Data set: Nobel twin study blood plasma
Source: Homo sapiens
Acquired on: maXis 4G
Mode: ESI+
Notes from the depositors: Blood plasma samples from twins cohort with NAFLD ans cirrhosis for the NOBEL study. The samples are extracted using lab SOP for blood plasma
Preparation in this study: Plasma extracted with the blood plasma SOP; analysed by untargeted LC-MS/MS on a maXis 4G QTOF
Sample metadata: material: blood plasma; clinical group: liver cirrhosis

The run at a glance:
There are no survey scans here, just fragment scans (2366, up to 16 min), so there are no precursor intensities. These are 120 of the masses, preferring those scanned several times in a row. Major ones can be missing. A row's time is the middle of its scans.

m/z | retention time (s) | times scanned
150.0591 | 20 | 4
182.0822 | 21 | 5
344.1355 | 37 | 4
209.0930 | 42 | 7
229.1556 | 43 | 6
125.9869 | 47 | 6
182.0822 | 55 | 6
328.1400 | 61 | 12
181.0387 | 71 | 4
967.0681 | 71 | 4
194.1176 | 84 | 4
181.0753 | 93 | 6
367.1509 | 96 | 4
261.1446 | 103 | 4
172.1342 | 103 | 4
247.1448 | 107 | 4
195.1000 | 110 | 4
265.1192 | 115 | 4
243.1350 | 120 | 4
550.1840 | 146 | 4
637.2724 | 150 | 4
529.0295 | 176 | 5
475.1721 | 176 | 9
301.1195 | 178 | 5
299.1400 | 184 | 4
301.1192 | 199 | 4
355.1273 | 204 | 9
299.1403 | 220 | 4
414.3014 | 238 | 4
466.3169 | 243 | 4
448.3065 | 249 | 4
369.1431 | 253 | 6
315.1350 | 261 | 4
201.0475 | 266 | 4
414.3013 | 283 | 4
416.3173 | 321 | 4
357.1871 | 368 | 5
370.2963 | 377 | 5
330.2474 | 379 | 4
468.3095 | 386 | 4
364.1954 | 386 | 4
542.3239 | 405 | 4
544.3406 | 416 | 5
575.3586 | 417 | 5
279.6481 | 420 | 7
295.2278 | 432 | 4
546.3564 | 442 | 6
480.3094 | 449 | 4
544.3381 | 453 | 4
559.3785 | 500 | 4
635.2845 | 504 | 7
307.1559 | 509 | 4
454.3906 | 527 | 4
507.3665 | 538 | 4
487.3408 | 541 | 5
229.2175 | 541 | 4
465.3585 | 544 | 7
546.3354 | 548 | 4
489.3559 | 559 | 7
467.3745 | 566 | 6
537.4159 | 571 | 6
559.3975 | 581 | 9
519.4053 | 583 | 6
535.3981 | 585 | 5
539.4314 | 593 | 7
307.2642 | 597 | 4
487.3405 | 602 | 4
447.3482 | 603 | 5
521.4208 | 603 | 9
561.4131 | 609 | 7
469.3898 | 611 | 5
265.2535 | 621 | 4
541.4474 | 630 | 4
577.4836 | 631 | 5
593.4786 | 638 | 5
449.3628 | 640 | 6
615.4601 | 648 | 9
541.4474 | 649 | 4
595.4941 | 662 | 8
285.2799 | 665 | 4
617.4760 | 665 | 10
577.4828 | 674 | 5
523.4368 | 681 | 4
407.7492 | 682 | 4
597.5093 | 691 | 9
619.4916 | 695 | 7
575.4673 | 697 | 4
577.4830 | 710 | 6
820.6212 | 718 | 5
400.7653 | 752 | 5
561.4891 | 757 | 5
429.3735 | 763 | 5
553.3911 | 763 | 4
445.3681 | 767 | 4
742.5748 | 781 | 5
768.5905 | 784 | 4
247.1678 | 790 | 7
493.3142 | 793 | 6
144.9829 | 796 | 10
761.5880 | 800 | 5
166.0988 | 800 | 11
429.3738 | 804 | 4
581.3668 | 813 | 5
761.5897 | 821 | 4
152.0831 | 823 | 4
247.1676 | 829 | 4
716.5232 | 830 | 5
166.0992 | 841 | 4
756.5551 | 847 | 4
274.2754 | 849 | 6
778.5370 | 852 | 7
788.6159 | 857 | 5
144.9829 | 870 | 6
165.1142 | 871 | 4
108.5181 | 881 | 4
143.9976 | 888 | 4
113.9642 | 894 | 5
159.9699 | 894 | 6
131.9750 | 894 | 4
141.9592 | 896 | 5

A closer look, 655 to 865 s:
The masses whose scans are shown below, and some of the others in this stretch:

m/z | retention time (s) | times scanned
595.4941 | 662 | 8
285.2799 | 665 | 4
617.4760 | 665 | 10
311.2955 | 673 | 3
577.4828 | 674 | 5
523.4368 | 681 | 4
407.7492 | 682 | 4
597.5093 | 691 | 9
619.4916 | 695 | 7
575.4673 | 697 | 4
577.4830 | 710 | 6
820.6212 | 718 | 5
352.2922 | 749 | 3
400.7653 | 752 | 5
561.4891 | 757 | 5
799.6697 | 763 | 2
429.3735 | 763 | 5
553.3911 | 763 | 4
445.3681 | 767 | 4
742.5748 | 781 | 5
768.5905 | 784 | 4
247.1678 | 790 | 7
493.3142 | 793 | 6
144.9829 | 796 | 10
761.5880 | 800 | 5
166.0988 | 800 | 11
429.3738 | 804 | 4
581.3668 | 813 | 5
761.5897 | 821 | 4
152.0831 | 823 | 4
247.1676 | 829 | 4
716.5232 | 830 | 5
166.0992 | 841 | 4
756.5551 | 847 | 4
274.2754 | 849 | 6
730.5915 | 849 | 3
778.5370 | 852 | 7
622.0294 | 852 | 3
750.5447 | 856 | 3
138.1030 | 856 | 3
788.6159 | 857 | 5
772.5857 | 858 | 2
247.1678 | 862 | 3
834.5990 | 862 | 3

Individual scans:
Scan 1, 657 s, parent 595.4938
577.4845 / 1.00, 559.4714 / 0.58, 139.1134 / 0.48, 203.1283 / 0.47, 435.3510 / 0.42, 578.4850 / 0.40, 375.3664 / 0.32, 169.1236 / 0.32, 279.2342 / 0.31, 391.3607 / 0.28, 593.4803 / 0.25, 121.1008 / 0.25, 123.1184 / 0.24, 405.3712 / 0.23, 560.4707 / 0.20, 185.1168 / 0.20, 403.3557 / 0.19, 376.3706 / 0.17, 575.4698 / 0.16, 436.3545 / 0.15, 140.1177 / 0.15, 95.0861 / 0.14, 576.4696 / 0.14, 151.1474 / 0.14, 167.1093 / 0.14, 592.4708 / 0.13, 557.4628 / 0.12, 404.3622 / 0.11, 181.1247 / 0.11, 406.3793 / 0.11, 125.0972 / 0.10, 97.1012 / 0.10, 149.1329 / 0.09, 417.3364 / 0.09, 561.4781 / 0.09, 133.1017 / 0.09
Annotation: Ion formula probably C36H67O6+. (p = 0.57).
Peak formulas, by exact mass: 95.0861: C7H11+; 97.1012: C7H13+; 121.1008: C9H13+; 123.1184: C9H15+; 125.0972: C8H13O+; 133.1017: C10H13+; 139.1134: C9H15O+; 149.1329: C11H17+; 169.1236: C10H17O2+; 203.1283: C10H19O4+; 279.2342: C18H31O2+; 375.3664: C26H47O+; 391.3607: C26H47O2+; 435.3510: C27H47O4+; 559.4714: C36H63O4+; 577.4845: C36H65O5+

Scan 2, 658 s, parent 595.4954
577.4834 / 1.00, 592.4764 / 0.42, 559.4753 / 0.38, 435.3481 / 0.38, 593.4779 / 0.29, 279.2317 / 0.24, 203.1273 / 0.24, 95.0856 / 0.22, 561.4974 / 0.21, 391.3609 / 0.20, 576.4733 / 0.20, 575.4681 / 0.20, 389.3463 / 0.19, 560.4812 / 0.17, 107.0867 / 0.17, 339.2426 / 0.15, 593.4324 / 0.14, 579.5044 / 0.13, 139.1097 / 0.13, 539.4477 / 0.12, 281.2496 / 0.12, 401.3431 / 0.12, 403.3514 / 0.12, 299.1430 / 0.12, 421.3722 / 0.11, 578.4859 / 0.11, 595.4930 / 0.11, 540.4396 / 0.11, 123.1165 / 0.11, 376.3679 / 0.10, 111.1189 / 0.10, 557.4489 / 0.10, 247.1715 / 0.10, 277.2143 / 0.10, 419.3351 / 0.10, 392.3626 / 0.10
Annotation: Ion formula probably C36H67O6+. (p = 0.82).
Peak formulas, by exact mass: 95.0856: C7H11+; 107.0867: C8H11+; 123.1165: C9H15+; 247.1715: C16H23O2+; 279.2317: C18H31O2+; 281.2496: C18H33O2+; 391.3609: C26H47O2+; 421.3722: C27H49O3+; 435.3481: C27H47O4+; 559.4753: C36H63O4+; 577.4834: C36H65O5+; 595.4930: C36H67O6+ precursor

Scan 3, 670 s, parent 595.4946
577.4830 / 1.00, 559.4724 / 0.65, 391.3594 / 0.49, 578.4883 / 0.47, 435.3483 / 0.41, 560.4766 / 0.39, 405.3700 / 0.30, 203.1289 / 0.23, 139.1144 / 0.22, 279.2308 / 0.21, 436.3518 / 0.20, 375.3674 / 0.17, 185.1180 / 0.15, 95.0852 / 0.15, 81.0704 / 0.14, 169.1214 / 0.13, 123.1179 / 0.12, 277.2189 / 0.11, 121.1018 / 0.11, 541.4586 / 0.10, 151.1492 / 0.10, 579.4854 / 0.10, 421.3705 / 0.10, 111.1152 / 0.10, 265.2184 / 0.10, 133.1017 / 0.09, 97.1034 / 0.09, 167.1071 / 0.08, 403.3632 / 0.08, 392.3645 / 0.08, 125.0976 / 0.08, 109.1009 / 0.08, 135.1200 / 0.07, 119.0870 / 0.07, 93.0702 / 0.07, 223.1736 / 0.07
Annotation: The ion is C36H67O6+. (p = 0.91).
Peak formulas, by exact mass: 81.0704: C6H9+; 93.0702: C7H9+; 95.0852: C7H11+; 109.1009: C8H13+; 119.0870: C9H11+; 121.1018: C9H13+; 123.1179: C9H15+; 125.0976: C8H13O+; 133.1017: C10H13+; 151.1492: C11H19+; 167.1071: C10H15O2+; 185.1180: C10H17O3+; 203.1289: C10H19O4+; 265.2184: C17H29O2+; 277.2189: C18H29O2+; 391.3594: C26H47O2+; 421.3705: C27H49O3+; 435.3483: C27H47O4+; 559.4724: C36H63O4+; 577.4830: C36H65O5+

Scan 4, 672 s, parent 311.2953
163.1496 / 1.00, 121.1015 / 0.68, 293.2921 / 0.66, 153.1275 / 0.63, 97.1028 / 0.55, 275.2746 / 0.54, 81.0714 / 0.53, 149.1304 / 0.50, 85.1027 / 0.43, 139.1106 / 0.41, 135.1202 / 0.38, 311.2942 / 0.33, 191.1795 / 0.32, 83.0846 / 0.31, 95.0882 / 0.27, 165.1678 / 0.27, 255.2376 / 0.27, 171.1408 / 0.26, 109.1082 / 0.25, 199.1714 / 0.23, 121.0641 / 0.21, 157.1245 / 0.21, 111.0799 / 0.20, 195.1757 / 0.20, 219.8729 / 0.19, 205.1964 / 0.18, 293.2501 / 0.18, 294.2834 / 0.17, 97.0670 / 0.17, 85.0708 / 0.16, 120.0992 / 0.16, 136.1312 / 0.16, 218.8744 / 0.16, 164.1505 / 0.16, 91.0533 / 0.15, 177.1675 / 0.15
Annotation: The ion is C20H39O2+. Some main peaks are unassigned, so the spectrum may be mixed.

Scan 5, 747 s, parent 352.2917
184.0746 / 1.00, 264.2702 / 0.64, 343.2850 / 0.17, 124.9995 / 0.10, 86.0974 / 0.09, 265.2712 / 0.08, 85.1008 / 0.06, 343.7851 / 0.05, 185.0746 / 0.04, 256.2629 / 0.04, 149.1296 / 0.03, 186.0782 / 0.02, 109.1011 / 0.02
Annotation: Fragments with one fitting formula: 86.0974 C5H12N+, 85.1008 C6H13+.

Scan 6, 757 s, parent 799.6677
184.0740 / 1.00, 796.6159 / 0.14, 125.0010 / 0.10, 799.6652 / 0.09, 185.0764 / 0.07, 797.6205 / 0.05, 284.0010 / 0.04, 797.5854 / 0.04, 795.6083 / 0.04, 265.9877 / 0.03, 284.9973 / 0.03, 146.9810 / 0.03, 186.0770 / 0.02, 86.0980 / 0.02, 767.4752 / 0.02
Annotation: The ion is C46H92N2O6P+. (p = 1.00).
Peak formulas, by exact mass: 125.0010: C2H6O4P+; 184.0740: C5H15NO4P+; 799.6652: C46H92N2O6P+ precursor

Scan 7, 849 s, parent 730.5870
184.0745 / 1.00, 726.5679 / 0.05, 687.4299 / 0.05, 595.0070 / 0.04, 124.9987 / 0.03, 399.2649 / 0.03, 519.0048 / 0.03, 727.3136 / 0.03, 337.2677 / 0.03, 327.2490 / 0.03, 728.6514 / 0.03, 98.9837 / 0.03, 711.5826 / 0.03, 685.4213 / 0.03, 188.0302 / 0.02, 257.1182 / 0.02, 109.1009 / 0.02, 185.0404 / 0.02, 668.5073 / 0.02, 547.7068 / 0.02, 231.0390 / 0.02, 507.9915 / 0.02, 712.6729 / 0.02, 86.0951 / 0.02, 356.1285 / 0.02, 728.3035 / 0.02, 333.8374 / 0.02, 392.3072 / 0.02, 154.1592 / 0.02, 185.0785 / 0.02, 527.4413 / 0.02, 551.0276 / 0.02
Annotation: Likely the lipid SM 35:3;O2 (C40H77N2O6P, [M+NH4]+). (p = 0.75).
Peak formulas, by exact mass: 184.0745: C5H15NO4P+

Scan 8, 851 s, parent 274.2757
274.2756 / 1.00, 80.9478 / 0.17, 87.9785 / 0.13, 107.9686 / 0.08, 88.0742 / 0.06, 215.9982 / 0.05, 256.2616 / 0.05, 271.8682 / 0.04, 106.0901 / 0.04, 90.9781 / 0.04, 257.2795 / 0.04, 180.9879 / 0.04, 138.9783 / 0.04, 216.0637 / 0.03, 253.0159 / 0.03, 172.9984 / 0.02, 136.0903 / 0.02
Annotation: Ion formula probably C16H36NO2+. A better scan would help confirm this.

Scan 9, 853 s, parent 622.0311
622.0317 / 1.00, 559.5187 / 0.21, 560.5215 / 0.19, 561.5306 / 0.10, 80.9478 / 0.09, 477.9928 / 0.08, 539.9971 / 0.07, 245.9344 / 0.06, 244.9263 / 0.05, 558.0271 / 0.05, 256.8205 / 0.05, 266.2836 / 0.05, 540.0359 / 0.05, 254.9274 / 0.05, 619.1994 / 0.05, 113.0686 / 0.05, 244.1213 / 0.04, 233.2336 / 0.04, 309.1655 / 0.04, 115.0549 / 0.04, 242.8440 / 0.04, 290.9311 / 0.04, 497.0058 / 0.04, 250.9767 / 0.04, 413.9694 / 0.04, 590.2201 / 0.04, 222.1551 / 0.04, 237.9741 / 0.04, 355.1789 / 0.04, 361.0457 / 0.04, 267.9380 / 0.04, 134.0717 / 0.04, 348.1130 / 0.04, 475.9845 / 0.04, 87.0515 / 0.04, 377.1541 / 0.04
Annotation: Fragments with one fitting formula: 134.0717 C7H8N3+, 115.0549 C9H7+.

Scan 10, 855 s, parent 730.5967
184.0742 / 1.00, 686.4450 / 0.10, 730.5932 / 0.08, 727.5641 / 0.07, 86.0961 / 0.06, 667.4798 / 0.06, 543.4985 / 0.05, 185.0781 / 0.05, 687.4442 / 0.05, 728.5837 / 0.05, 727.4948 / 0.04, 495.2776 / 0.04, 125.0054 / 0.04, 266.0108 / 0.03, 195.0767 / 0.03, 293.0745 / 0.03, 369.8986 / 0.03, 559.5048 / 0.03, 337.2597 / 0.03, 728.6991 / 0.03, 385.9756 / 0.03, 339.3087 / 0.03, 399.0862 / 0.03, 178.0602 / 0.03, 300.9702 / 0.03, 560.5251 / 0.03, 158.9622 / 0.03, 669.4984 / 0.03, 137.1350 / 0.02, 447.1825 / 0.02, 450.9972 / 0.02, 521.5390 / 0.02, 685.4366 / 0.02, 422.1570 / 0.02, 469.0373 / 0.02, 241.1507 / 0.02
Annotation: Tentatively the lipid SM 36:2;O2 (C41H81N2O6P, [M+H]+). What was isolated is the M+1 isotope of that ion. (p = 0.58)

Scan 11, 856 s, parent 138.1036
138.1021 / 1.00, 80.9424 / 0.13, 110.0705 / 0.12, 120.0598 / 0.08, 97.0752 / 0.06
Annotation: Ion formula probably C7H12N3+. A better scan would help confirm this.

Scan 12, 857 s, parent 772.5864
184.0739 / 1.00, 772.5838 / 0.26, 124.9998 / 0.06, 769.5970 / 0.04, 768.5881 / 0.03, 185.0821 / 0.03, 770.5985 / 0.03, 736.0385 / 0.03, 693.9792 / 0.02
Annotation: The ion is C43H83NO8P+. (p = 0.97). Class: Glycerophospholipids. A better scan would help confirm this.
Peak formulas, by exact mass: 124.9998: C2H6O4P+; 184.0739: C5H15NO4P+; 772.5838: C43H83NO8P+ precursor

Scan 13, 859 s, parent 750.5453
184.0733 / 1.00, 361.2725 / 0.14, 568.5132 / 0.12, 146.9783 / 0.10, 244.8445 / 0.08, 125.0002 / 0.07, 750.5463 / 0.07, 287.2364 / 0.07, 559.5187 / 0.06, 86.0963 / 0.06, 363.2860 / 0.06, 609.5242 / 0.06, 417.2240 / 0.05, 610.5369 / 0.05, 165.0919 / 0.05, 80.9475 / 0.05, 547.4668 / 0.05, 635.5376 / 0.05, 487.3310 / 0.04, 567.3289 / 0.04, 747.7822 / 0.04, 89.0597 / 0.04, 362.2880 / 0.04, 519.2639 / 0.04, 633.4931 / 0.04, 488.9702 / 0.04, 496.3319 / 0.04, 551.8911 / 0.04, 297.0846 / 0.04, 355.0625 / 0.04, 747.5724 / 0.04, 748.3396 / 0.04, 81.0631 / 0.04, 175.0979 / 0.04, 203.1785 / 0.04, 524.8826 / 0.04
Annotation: Ion formula probably C43H77NO7P+. (p = 0.75). Class: Glycerophospholipids.
Peak formulas, by exact mass: 86.0963: C5H12N+; 125.0002: C2H6O4P+; 165.0919: C10H13O2+; 184.0733: C5H15NO4P+; 362.2880: C26H36N+; 568.5132: C38H66NO2+; 610.5369: C37H73NO3P+; 633.4931: C42H65O4+; 750.5463: C43H77NO7P+ precursor

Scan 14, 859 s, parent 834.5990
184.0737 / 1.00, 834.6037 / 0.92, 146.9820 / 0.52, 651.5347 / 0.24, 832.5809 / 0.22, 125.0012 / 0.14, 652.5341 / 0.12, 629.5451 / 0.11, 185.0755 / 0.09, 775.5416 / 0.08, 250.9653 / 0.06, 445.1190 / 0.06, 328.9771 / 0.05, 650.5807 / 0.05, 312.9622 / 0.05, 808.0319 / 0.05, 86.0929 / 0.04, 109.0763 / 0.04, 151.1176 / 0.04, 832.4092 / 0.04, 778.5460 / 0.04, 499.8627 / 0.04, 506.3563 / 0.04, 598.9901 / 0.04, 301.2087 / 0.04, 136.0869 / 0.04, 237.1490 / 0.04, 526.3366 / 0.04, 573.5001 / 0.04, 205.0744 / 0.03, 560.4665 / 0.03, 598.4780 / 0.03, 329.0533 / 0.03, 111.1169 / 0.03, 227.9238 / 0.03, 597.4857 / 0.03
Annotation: Likely formula C48H84NO8P ([M+H]+, ion C48H85NO8P+). (p = 0.88).
Peak formulas, by exact mass: 125.0012: C2H6O4P+; 184.0737: C5H15NO4P+; 834.6037: C48H85NO8P+ precursor

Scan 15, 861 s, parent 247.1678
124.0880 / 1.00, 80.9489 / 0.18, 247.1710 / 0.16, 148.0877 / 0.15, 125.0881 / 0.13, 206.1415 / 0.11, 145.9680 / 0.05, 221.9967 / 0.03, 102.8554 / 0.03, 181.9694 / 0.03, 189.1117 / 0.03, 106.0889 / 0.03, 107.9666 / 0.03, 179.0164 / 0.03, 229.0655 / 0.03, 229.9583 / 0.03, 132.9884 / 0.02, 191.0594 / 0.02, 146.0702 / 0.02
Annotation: Ion formula probably C12H19N6+. A better scan would help confirm this. (p = 0.90).
Peak formulas, by exact mass: 124.0880: C6H10N3+; 148.0877: C8H10N3+; 206.1415: C10H16N5+

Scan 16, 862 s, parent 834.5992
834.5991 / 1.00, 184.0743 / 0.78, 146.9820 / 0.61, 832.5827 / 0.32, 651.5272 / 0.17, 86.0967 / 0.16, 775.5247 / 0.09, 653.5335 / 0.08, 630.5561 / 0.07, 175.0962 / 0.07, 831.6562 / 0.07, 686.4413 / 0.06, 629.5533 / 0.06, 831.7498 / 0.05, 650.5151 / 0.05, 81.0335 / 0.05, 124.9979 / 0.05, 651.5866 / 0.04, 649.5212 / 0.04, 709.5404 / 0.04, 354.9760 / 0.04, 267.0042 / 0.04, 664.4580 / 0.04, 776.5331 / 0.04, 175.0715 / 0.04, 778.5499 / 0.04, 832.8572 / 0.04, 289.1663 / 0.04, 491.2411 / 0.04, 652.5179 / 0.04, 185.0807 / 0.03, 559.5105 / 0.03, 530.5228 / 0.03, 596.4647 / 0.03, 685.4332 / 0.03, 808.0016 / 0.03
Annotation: Likely formula C48H84NO8P ([M+H]+, ion C48H85NO8P+). (p = 0.85).
Peak formulas, by exact mass: 81.0335: C5H5O+; 86.0967: C5H12N+; 175.0962: C8H15O4+; 184.0743: C5H15NO4P+; 185.0807: C9H13O4+; 559.5105: C37H67O3+; 629.5533: C41H73O4+; 651.5866: C41H80O3P+; 834.5991: C48H85NO8P+ precursor

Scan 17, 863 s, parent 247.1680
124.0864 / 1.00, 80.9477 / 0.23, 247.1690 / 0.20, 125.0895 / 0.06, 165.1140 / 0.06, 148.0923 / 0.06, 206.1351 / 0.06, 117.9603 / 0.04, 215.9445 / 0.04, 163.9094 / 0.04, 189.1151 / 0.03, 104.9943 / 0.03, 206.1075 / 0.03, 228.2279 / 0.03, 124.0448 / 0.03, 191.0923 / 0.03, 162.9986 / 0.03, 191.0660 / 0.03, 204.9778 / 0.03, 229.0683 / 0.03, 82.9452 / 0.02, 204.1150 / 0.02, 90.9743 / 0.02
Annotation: Ion formula probably C12H19N6+. A better scan would help confirm this.

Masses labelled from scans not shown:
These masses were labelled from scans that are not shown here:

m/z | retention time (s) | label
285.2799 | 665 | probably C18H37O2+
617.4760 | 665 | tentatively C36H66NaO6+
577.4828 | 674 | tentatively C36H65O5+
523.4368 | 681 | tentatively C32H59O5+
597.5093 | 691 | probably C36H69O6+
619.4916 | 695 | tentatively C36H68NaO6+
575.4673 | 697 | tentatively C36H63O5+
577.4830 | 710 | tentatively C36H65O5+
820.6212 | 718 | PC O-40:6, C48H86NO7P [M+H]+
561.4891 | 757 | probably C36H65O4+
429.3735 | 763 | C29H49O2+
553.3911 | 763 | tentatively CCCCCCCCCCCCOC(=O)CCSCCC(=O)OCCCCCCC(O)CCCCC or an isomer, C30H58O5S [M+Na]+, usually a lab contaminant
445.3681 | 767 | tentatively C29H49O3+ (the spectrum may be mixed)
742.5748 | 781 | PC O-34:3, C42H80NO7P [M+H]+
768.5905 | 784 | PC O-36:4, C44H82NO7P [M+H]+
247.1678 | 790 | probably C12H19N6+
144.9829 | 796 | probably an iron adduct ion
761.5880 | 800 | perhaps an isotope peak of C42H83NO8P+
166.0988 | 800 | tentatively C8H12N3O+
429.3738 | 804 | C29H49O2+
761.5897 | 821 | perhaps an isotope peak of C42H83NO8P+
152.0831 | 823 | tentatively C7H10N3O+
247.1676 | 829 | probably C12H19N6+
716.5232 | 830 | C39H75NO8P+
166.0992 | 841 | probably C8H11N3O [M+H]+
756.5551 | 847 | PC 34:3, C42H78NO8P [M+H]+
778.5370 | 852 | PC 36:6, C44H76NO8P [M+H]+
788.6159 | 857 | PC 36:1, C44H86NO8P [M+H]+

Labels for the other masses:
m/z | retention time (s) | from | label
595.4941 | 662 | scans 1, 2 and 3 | tentatively C36H67O6+
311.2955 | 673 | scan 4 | probably C20H39O2+ (the spectrum may be mixed)
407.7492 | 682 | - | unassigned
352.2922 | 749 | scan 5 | unassigned
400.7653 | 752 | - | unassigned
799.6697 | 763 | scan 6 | C46H92N2O6P+
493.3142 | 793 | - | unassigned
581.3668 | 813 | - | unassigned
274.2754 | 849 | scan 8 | tentatively C16H36NO2+
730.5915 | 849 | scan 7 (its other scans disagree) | likely SM 35:3;O2, C40H77N2O6P [M+NH4]+
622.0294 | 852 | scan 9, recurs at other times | unassigned (perhaps background, or a peak's tail)
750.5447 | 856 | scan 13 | tentatively C43H77NO7P+
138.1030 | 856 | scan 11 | tentatively C7H12N3+
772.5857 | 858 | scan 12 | probably C43H83NO8P+
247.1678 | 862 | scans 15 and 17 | tentatively C12H19N6+
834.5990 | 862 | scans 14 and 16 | probably C48H84NO8P [M+H]+